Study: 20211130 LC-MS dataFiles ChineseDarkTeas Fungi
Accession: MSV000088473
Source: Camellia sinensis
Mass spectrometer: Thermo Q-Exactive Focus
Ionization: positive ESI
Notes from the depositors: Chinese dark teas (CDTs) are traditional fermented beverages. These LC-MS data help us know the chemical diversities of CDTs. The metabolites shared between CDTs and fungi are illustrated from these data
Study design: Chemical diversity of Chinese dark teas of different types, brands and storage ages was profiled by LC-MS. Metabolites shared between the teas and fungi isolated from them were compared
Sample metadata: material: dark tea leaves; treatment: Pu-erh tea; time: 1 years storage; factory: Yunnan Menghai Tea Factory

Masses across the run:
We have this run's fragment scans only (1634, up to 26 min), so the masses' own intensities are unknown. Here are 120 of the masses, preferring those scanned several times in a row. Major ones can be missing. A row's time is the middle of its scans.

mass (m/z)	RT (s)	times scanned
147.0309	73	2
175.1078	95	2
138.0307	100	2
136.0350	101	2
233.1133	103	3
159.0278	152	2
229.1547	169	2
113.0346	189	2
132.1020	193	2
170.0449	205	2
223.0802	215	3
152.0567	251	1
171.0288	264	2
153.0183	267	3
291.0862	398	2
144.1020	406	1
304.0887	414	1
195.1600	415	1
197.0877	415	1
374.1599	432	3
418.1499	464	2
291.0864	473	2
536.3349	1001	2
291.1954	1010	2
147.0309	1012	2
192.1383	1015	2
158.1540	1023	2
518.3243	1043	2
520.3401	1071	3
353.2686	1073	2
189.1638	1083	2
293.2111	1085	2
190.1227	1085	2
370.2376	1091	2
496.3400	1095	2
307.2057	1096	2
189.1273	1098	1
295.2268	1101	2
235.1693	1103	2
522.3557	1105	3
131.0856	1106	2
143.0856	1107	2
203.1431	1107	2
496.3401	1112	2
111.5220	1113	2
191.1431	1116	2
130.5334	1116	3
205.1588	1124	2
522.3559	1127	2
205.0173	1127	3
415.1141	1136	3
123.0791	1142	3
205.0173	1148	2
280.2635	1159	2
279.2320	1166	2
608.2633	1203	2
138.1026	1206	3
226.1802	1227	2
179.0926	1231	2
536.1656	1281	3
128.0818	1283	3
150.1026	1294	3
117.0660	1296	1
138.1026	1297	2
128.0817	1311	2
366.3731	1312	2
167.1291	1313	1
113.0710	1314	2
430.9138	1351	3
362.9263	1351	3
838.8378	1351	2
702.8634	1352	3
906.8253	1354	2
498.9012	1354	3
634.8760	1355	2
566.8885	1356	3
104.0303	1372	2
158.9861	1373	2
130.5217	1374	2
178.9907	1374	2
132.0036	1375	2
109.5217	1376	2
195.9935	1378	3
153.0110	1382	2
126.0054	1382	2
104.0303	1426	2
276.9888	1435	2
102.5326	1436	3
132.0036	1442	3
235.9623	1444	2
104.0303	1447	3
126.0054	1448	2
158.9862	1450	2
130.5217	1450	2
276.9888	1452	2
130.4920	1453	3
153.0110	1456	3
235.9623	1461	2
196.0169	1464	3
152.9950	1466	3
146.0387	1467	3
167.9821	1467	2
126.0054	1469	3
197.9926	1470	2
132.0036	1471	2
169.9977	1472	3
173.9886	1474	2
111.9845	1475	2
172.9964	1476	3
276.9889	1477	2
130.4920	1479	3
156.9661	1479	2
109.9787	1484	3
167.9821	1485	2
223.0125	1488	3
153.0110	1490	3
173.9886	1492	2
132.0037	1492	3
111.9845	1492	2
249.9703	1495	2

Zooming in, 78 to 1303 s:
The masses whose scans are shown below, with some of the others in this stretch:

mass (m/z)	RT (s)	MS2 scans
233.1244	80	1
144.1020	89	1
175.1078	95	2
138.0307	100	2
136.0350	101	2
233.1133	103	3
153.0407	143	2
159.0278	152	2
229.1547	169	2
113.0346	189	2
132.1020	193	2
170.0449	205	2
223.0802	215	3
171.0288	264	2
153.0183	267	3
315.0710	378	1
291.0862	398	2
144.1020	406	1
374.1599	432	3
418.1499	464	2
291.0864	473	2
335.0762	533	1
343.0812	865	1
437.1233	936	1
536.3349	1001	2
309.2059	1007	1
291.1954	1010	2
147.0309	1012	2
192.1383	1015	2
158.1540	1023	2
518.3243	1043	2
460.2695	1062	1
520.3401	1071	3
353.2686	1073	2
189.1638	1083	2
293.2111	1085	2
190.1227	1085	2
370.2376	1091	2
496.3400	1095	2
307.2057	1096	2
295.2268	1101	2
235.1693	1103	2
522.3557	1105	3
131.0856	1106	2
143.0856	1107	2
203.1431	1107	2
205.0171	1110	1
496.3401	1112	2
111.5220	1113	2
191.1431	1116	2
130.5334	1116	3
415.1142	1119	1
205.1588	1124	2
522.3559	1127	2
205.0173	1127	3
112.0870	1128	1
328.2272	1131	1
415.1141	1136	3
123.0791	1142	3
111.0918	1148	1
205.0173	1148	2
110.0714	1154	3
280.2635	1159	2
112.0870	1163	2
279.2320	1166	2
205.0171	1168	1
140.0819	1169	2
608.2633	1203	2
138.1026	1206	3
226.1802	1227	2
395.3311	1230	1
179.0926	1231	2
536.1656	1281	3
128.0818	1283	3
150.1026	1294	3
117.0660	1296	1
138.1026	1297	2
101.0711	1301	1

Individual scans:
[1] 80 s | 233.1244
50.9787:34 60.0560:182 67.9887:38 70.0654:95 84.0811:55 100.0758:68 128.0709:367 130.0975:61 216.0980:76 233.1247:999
Likely formula C8H16N4O4 ([M+H]+, ion C8H17N4O4+). Confidence 0.99. Likely class: Carboxylic acids and derivatives.
Peak assignments:
67.9887 C3O2+•
70.0654 C4H8N+ (C4H9N3O4 lost)
84.0811 C5H10N+ (C3H7N3O4 lost)
100.0758 C5H10NO+ (C3H7N3O3 lost)
128.0709 C6H10NO2+ (C2H7N3O2 lost)
130.0975 C5H12N3O+ (C3H5NO3 lost)
216.0980 C8H14N3O4+ (NH3 lost)
233.1247 precursor
Chance of each structure for C8H16N4O4 [M+H]+:
5-carbamimidamido-2-(carboxymethylamino)pentanoic acid, N=C(N)NCCCC(NCC(=O)O)C(=O)O 0.24
none of these 0.76

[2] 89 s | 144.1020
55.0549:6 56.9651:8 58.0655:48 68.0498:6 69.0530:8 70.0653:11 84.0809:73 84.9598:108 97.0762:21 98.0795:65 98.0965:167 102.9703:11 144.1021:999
Ion formula C7H14NO2+; adduct and structure open. Confidence 0.94.
Peak assignments:
58.0655 C3H8N+ (C4H6O2 lost)
70.0653 C4H8N+ (C3H6O2 lost)
84.0809 C5H10N+ (C2H4O2 lost)
98.0965 C6H12N+ (CH2O2 lost)
144.1021 precursor

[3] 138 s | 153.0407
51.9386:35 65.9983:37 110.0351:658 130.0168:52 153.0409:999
Likely formula C5H4N4O2 ([M+H]+, ion C5H5N4O2+). Confidence 0.98.
Peak assignments:
65.9983 C3NO+ (C2H5N3O lost)
110.0351 C4H4N3O+ (HNCO lost)
153.0409 precursor

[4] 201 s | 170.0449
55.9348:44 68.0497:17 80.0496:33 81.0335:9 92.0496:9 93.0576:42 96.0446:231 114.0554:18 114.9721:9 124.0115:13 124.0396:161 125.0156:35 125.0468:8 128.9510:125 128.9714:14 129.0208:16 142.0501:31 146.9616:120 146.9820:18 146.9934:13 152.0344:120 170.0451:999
Likely formula C7H7NO4 ([M+H]+, ion C7H8NO4+). Confidence 0.95.
Peak assignments:
68.0497 C4H6N+ (C3H2O4 lost)
80.0496 C5H6N+ (C2H2O4 lost)
96.0446 C5H6NO+ (C2H2O3 lost)
114.0554 C5H8NO2+ (C2O2 lost)
124.0396 C6H6NO2+ (CH2O2 lost)
142.0501 C6H8NO3+ (CO lost)
152.0344 C7H6NO3+ (H2O lost)
170.0451 precursor
Chance of each structure for C7H7NO4 [M+H]+:
5-amino-2,3-dihydroxybenzoic acid, Nc1cc(O)c(O)c(C(=O)O)c1 0.11
4-amino-2,5-dihydroxybenzoic acid, Nc1cc(O)c(C(=O)O)cc1O 0.06
3,5-Dihydroxyanthranilic acid, Nc1c(O)cc(O)cc1C(=O)O 0.04
none of these 0.79

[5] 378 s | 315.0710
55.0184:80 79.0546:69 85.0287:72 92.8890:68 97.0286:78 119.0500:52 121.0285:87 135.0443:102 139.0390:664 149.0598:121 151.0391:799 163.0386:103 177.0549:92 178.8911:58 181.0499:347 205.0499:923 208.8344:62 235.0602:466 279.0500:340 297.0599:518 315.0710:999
Ion formula C13H15O9+; adduct and structure open. Confidence 0.98.
Peak assignments:
55.0184 C3H3O+
79.0546 C6H7+
85.0287 C4H5O2+
97.0286 C5H5O2+
119.0500 C8H7O+ (C5H8O8 lost)
121.0285 C7H5O2+ (C6H10O7 lost)
135.0443 C8H7O2+ (C5H8O7 lost)
139.0390 C7H7O3+ (C6H8O6 lost)
149.0598 C9H9O2+ (C4H6O7 lost)
151.0391 C8H7O3+ (C5H8O6 lost)
163.0386 C9H7O3+ (C4H8O6 lost)
177.0549 C10H9O3+ (C3H6O6 lost)
181.0499 C9H9O4+ (C4H6O5 lost)
205.0499 C11H9O4+ (C2H6O5 lost)
235.0602 C12H11O5+ (CH4O4 lost)
279.0500 C13H11O7+ (2 H2O lost)
297.0599 C13H13O8+ (H2O lost)
315.0710 precursor

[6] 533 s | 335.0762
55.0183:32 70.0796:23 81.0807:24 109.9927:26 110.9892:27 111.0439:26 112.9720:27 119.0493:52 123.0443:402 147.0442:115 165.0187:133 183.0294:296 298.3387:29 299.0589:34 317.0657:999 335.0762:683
Likely formula C16H14O8 ([M+H]+, ion C16H15O8+). Confidence 0.96.
Peak assignments:
119.0493 C8H7O+
123.0443 C7H7O2+
147.0442 C9H7O2+ (C7H8O6 lost)
165.0187 C8H5O4+ (C8H10O4 lost)
183.0294 C8H7O5+ (C8H8O3 lost)
317.0657 C16H13O7+ (H2O lost)
335.0762 precursor
Chance of each structure for C16H14O8 [M+H]+:
O=C(O)c1c(O)cc(O)c2c1OC(c1ccc(O)c(O)c1)C(O)C2 (in silico) 0.14
none of these 0.86

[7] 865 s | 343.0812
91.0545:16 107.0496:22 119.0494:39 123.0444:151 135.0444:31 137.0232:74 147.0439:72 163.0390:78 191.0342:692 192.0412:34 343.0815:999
Likely formula C18H14O7 ([M+H]+, ion C18H15O7+). Confidence 1.00.
Peak assignments:
119.0494 C8H7O+
123.0444 C7H7O2+
135.0444 C8H7O2+
137.0232 C7H5O3+
147.0439 C9H7O2+ (C9H8O5 lost)
163.0390 C9H7O3+ (C9H8O4 lost)
191.0342 C10H7O4+ (C8H8O3 lost)
343.0815 precursor
Chance of each structure for C18H14O7 [M+H]+:
O=c1ccc2c(O)cc3c(c2o1)CC(O)C(c1ccc(O)c(O)c1)O3 0.14
Phyllocoumarin, O=c1ccc2c3c(c(O)cc2o1)CC(O)C(c1ccc(O)c(O)c1)O3 0.10
none of these 0.76

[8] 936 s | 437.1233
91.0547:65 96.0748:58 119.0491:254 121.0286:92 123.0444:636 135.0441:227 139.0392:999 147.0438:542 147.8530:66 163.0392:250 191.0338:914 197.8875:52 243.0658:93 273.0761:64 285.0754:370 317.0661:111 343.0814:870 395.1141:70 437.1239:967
Ion formula C24H21O8+; adduct and structure open. Confidence 1.00.
Peak assignments:
91.0547 C7H7+
119.0491 C8H7O+
121.0286 C7H5O2+
123.0444 C7H7O2+
135.0441 C8H7O2+
139.0392 C7H7O3+
147.0438 C9H7O2+
163.0392 C9H7O3+
191.0338 C10H7O4+
243.0658 C14H11O4+ (C10H10O4 lost)
273.0761 C15H13O5+ (C9H8O3 lost)
285.0754 C16H13O5+ (C8H8O3 lost)
317.0661 C16H13O7+ (C8H8O lost)
343.0814 C18H15O7+ (C6H6O lost)
395.1141 C22H19O7+ (C2H2O lost)
437.1239 precursor

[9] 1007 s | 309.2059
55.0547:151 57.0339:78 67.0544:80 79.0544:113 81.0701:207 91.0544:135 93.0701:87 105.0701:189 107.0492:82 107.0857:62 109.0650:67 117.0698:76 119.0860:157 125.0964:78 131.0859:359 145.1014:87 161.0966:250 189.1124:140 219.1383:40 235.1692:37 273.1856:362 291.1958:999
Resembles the [M+H-2H2O]+ spectrum of FA 18:2;O3 (m/z 293.2111); the precursor differs by +O. That gives C18H29O4+. Treat the relationship as a lead only.
Peak assignments:
55.0547 C4H7+
67.0544 C5H7+
79.0544 C6H7+
81.0701 C6H9+
91.0544 C7H7+
93.0701 C7H9+
105.0701 C8H9+
107.0492 C7H7O+
107.0857 C8H11+
109.0650 C7H9O+
117.0698 C9H9+ (C9H20O4 lost)
119.0860 C9H11+ (C9H18O4 lost)
125.0964 C8H13O+ (C10H16O3 lost)
131.0859 C10H11+ (C8H18O4 lost)
145.1014 C11H13+ (C7H16O4 lost)
161.0966 C11H13O+ (C7H16O3 lost)
189.1124 C9H17O4+ (C9H12 lost)
273.1856 C18H25O2+ (2 H2O lost)
291.1958 C18H27O3+ (H2O lost)

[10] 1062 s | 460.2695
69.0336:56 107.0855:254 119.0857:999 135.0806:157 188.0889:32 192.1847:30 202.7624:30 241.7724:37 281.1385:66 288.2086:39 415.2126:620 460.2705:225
The ion is best explained as C26H38NO6+.
Peak assignments:
69.0336 C4H5O+
107.0855 C8H11+
119.0857 C9H11+
135.0806 C9H11O+
281.1385 C15H21O5+ (C11H17NO lost)
415.2126 C24H31O6+ (C2H7N lost)
460.2705 precursor

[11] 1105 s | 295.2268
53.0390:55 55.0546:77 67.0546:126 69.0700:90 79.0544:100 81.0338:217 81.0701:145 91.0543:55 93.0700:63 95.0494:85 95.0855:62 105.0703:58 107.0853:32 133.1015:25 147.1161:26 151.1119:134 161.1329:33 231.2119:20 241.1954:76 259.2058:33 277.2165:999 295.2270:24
Tentatively the lipid FA 18:3;O (C18H30O3, [M+H]+). Confidence 0.53.
Peak assignments:
53.0390 C4H5+
55.0546 C4H7+
67.0546 C5H7+
69.0700 C5H9+
79.0544 C6H7+
81.0338 C5H5O+
81.0701 C6H9+
91.0543 C7H7+
93.0700 C7H9+
95.0494 C6H7O+
95.0855 C7H11+
105.0703 C8H9+ (C10H22O3 lost)
151.1119 C10H15O+ (C8H16O2 lost)
241.1954 C18H25+ (3 H2O lost)
277.2165 C18H29O2+ (H2O lost)
295.2270 precursor

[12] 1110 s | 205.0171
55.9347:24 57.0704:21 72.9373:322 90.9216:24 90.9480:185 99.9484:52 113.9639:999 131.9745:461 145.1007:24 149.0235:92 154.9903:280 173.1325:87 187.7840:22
Reads as inorganic or metal-containing ion. Confidence 0.80.

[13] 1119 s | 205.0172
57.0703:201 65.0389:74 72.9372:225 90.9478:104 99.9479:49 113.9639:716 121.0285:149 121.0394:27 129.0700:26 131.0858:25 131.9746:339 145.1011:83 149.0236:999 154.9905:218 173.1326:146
Probably not a sample metabolite as such: iron adduct ion, FeC7H9N4+. Confidence 0.57.

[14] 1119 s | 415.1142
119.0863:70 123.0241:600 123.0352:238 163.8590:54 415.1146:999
Likely formula C26H16F2O3 ([M+H]+, ion C26H17F2O3+). Confidence 0.82. Likely class: Benzene and substituted derivatives.
Peak assignments:
123.0241 C7H4FO+
415.1146 precursor
Chance of each structure for C26H16F2O3 [M+H]+:
O=C(c1ccc(F)cc1)c1ccc(Oc2ccc(C(=O)c3ccc(F)cc3)cc2)cc1 0.49
O=C(c1ccc(Oc2ccc(C(=O)c3cccc(F)c3)cc2)cc1)c1cccc(F)c1 0.05
none of these 0.46

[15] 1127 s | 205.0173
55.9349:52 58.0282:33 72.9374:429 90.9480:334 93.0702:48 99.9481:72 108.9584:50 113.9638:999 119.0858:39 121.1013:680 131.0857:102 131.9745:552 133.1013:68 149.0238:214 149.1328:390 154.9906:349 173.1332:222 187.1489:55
Reads as inorganic or metal-containing ion. Confidence 0.80.

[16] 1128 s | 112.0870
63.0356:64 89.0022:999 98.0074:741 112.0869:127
Ion formula C5H10N3+; adduct and structure open. This scan alone may not settle the call. Some main peaks are unassigned, so the spectrum may be mixed.

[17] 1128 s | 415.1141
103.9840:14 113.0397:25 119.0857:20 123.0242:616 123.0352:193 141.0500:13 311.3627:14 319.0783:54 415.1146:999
Likely formula C26H16F2O3 ([M+H]+, ion C26H17F2O3+). Confidence 0.82. Likely class: Benzene and substituted derivatives.
Peak assignments:
123.0242 C7H4FO+
415.1146 precursor
Chance of each structure for C26H16F2O3 [M+H]+:
O=C(c1ccc(F)cc1)c1ccc(Oc2ccc(C(=O)c3ccc(F)cc3)cc2)cc1 0.49
O=C(c1ccc(Oc2ccc(C(=O)c3cccc(F)c3)cc2)cc1)c1cccc(F)c1 0.05
none of these 0.46

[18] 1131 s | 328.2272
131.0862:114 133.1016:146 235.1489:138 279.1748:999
Likely formula C21H26O2 ([M+NH4]+, ion C21H30NO2+). Confidence 0.92.
Peak assignments:
131.0862 C10H11+ (C11H19NO2 lost)
133.1016 C10H13+ (C11H17NO2 lost)
235.1489 C18H19+
279.1748 C20H23O+

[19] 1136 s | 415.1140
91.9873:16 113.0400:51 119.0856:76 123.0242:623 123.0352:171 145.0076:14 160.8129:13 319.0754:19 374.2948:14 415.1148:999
Likely formula C26H16F2O3 ([M+H]+, ion C26H17F2O3+). Confidence 0.82. Likely class: Benzene and substituted derivatives.
Peak assignments:
123.0242 C7H4FO+
415.1148 precursor
Chance of each structure for C26H16F2O3 [M+H]+:
O=C(c1ccc(F)cc1)c1ccc(Oc2ccc(C(=O)c3ccc(F)cc3)cc2)cc1 0.49
O=C(c1ccc(Oc2ccc(C(=O)c3cccc(F)c3)cc2)cc1)c1cccc(F)c1 0.05
none of these 0.46

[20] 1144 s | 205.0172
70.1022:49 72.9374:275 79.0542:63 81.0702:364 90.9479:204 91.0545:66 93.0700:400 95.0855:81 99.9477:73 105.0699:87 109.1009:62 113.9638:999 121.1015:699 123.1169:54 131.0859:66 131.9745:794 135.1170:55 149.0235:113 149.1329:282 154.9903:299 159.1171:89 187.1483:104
Probably not a sample metabolite as such: iron adduct ion, FeC7H9N4+. This scan alone may not settle the call. Confidence 0.70.

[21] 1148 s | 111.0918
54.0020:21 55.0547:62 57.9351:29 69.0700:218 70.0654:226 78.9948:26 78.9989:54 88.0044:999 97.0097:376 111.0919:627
Tentative composition C6H11N2+. Some main peaks are unassigned, so the spectrum may be mixed.

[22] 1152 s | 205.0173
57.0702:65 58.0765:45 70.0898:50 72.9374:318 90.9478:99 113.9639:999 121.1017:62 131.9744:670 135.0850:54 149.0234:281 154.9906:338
Reads as inorganic or metal-containing ion. Confidence 0.80.

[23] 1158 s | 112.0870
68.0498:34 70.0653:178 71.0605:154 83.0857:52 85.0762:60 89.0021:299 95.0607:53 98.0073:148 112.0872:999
Ion formula C5H10N3+; adduct and structure open.

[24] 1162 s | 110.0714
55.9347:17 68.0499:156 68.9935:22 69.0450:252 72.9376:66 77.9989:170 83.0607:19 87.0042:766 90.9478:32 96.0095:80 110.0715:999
Tentative composition C5H8N3+.

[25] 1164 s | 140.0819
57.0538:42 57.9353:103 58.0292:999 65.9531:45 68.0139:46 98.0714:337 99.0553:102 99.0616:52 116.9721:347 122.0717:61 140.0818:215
Likely formula C6H9N3O ([M+H]+, ion C6H10N3O+). Confidence 0.87.
Peak assignments:
58.0292 C2H4NO+ (C4H6N2 lost)
68.0139 C3H2NO+ (C3H8N2 lost)
98.0714 C4H8N3+ (C2H2O lost)
99.0553 C4H7N2O+ (C2H3N lost)
122.0717 C6H8N3+ (H2O lost)
140.0818 precursor
Chance of each structure for C6H9N3O [M+H]+:
2-methoxy-4,6-dimethyl-1,3,5-triazine, COc1nc(C)nc(C)n1 0.15
none of these 0.85

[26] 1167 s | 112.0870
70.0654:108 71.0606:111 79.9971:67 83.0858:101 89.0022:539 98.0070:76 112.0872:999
Likely formula C5H9N3 ([M+H]+, ion C5H10N3+).

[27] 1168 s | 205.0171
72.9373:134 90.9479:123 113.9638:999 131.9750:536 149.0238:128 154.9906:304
Reads as inorganic or metal-containing ion. Confidence 0.80.

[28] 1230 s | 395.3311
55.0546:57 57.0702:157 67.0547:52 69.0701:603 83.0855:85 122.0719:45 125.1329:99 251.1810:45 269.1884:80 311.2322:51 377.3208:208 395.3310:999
Ion formula C28H43O+; adduct and structure open. Confidence 1.00. Likely class: Steroids and steroid derivatives.
Peak assignments:
55.0546 C4H7+
57.0702 C4H9+
67.0547 C5H7+
69.0701 C5H9+
83.0855 C6H11+
125.1329 C9H17+
377.3208 C28H41+ (H2O lost)
395.3310 precursor

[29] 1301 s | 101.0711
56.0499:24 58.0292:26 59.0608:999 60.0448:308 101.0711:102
Ion formula C4H9N2O+; adduct and structure open. Confidence 1.00. Likely class: Carboxylic acids and derivatives.
Peak assignments:
59.0608 C2H7N2+ (C2H2O lost)
60.0448 C2H6NO+ (C2H3N lost)
101.0711 precursor

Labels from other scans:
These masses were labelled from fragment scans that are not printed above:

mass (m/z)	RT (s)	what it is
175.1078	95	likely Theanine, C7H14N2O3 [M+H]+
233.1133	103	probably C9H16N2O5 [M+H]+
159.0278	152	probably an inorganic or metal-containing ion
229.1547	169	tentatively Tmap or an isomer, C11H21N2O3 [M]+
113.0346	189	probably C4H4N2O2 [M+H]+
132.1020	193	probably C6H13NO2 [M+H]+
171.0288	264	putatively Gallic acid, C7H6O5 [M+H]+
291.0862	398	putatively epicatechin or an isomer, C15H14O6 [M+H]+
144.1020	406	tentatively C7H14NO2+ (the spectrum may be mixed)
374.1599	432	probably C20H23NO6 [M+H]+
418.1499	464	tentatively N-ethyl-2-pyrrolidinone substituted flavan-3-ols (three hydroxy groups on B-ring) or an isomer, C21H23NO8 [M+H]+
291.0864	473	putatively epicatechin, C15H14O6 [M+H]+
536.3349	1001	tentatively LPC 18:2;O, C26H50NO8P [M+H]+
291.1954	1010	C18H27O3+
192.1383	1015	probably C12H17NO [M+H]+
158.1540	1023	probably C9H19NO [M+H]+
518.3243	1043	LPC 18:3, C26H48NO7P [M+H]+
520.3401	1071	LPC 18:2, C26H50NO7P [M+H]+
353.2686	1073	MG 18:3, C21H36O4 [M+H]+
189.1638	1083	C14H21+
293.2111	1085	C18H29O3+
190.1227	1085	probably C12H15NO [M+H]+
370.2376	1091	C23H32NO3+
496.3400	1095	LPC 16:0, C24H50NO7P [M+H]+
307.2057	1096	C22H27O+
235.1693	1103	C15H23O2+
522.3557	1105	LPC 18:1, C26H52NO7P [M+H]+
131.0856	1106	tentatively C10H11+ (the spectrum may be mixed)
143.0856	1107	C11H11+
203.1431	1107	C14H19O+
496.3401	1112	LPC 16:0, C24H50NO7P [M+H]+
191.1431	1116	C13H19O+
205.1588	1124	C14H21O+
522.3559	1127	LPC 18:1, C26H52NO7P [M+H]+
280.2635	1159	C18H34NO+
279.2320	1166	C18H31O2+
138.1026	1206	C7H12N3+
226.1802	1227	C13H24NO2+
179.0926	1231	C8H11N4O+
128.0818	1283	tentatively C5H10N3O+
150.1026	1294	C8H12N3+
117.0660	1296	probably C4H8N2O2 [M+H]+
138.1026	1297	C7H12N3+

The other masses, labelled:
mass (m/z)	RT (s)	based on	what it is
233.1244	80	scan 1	probably C8H16N4O4 [M+H]+
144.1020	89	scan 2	C7H14NO2+
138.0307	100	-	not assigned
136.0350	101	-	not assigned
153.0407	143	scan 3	probably C5H4N4O2 [M+H]+
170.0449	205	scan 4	probably C7H7NO4 [M+H]+
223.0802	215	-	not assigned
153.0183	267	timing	probably [M+H-H2O]+ of the molecule that gives 171.0288 (putatively Gallic acid)
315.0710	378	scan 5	C13H15O9+
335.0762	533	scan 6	probably C16H14O8 [M+H]+
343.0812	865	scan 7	probably C18H14O7 [M+H]+
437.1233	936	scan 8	C24H21O8+
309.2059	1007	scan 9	C18H29O4+
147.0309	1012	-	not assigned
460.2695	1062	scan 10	C26H38NO6+
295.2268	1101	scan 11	tentatively FA 18:3;O, C18H30O3 [M+H]+
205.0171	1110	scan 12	probably an inorganic or metal-containing ion
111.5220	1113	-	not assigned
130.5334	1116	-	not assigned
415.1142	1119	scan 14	probably C26H16F2O3 [M+H]+
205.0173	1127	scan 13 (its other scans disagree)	probably an iron adduct ion
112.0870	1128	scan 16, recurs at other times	probably C5H10N3+ (the spectrum may be mixed) (perhaps background, or a peak's tail)
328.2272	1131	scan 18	probably C21H26O2 [M+NH4]+
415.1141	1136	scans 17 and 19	probably C26H16F2O3 [M+H]+
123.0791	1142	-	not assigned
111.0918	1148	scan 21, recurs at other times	tentatively C6H11N2+ (the spectrum may be mixed) (perhaps background, or a peak's tail)
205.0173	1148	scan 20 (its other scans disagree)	probably an iron adduct ion
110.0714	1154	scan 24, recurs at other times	tentatively C5H8N3+ (perhaps background, or a peak's tail)
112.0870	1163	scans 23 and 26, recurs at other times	probably C5H9N3 [M+H]+ (perhaps background, or a peak's tail)
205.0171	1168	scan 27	probably an inorganic or metal-containing ion
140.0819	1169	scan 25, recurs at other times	probably C6H9N3O [M+H]+ (perhaps background, or a peak's tail)
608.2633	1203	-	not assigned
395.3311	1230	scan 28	C28H43O+
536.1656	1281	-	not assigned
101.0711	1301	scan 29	C4H9N2O+

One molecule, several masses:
- At 264 s, 2 masses probably come from one molecule, putatively Gallic acid (C7H6O5): 171.0288 [M+H]+ and 153.0183 [M+H-H2O]+.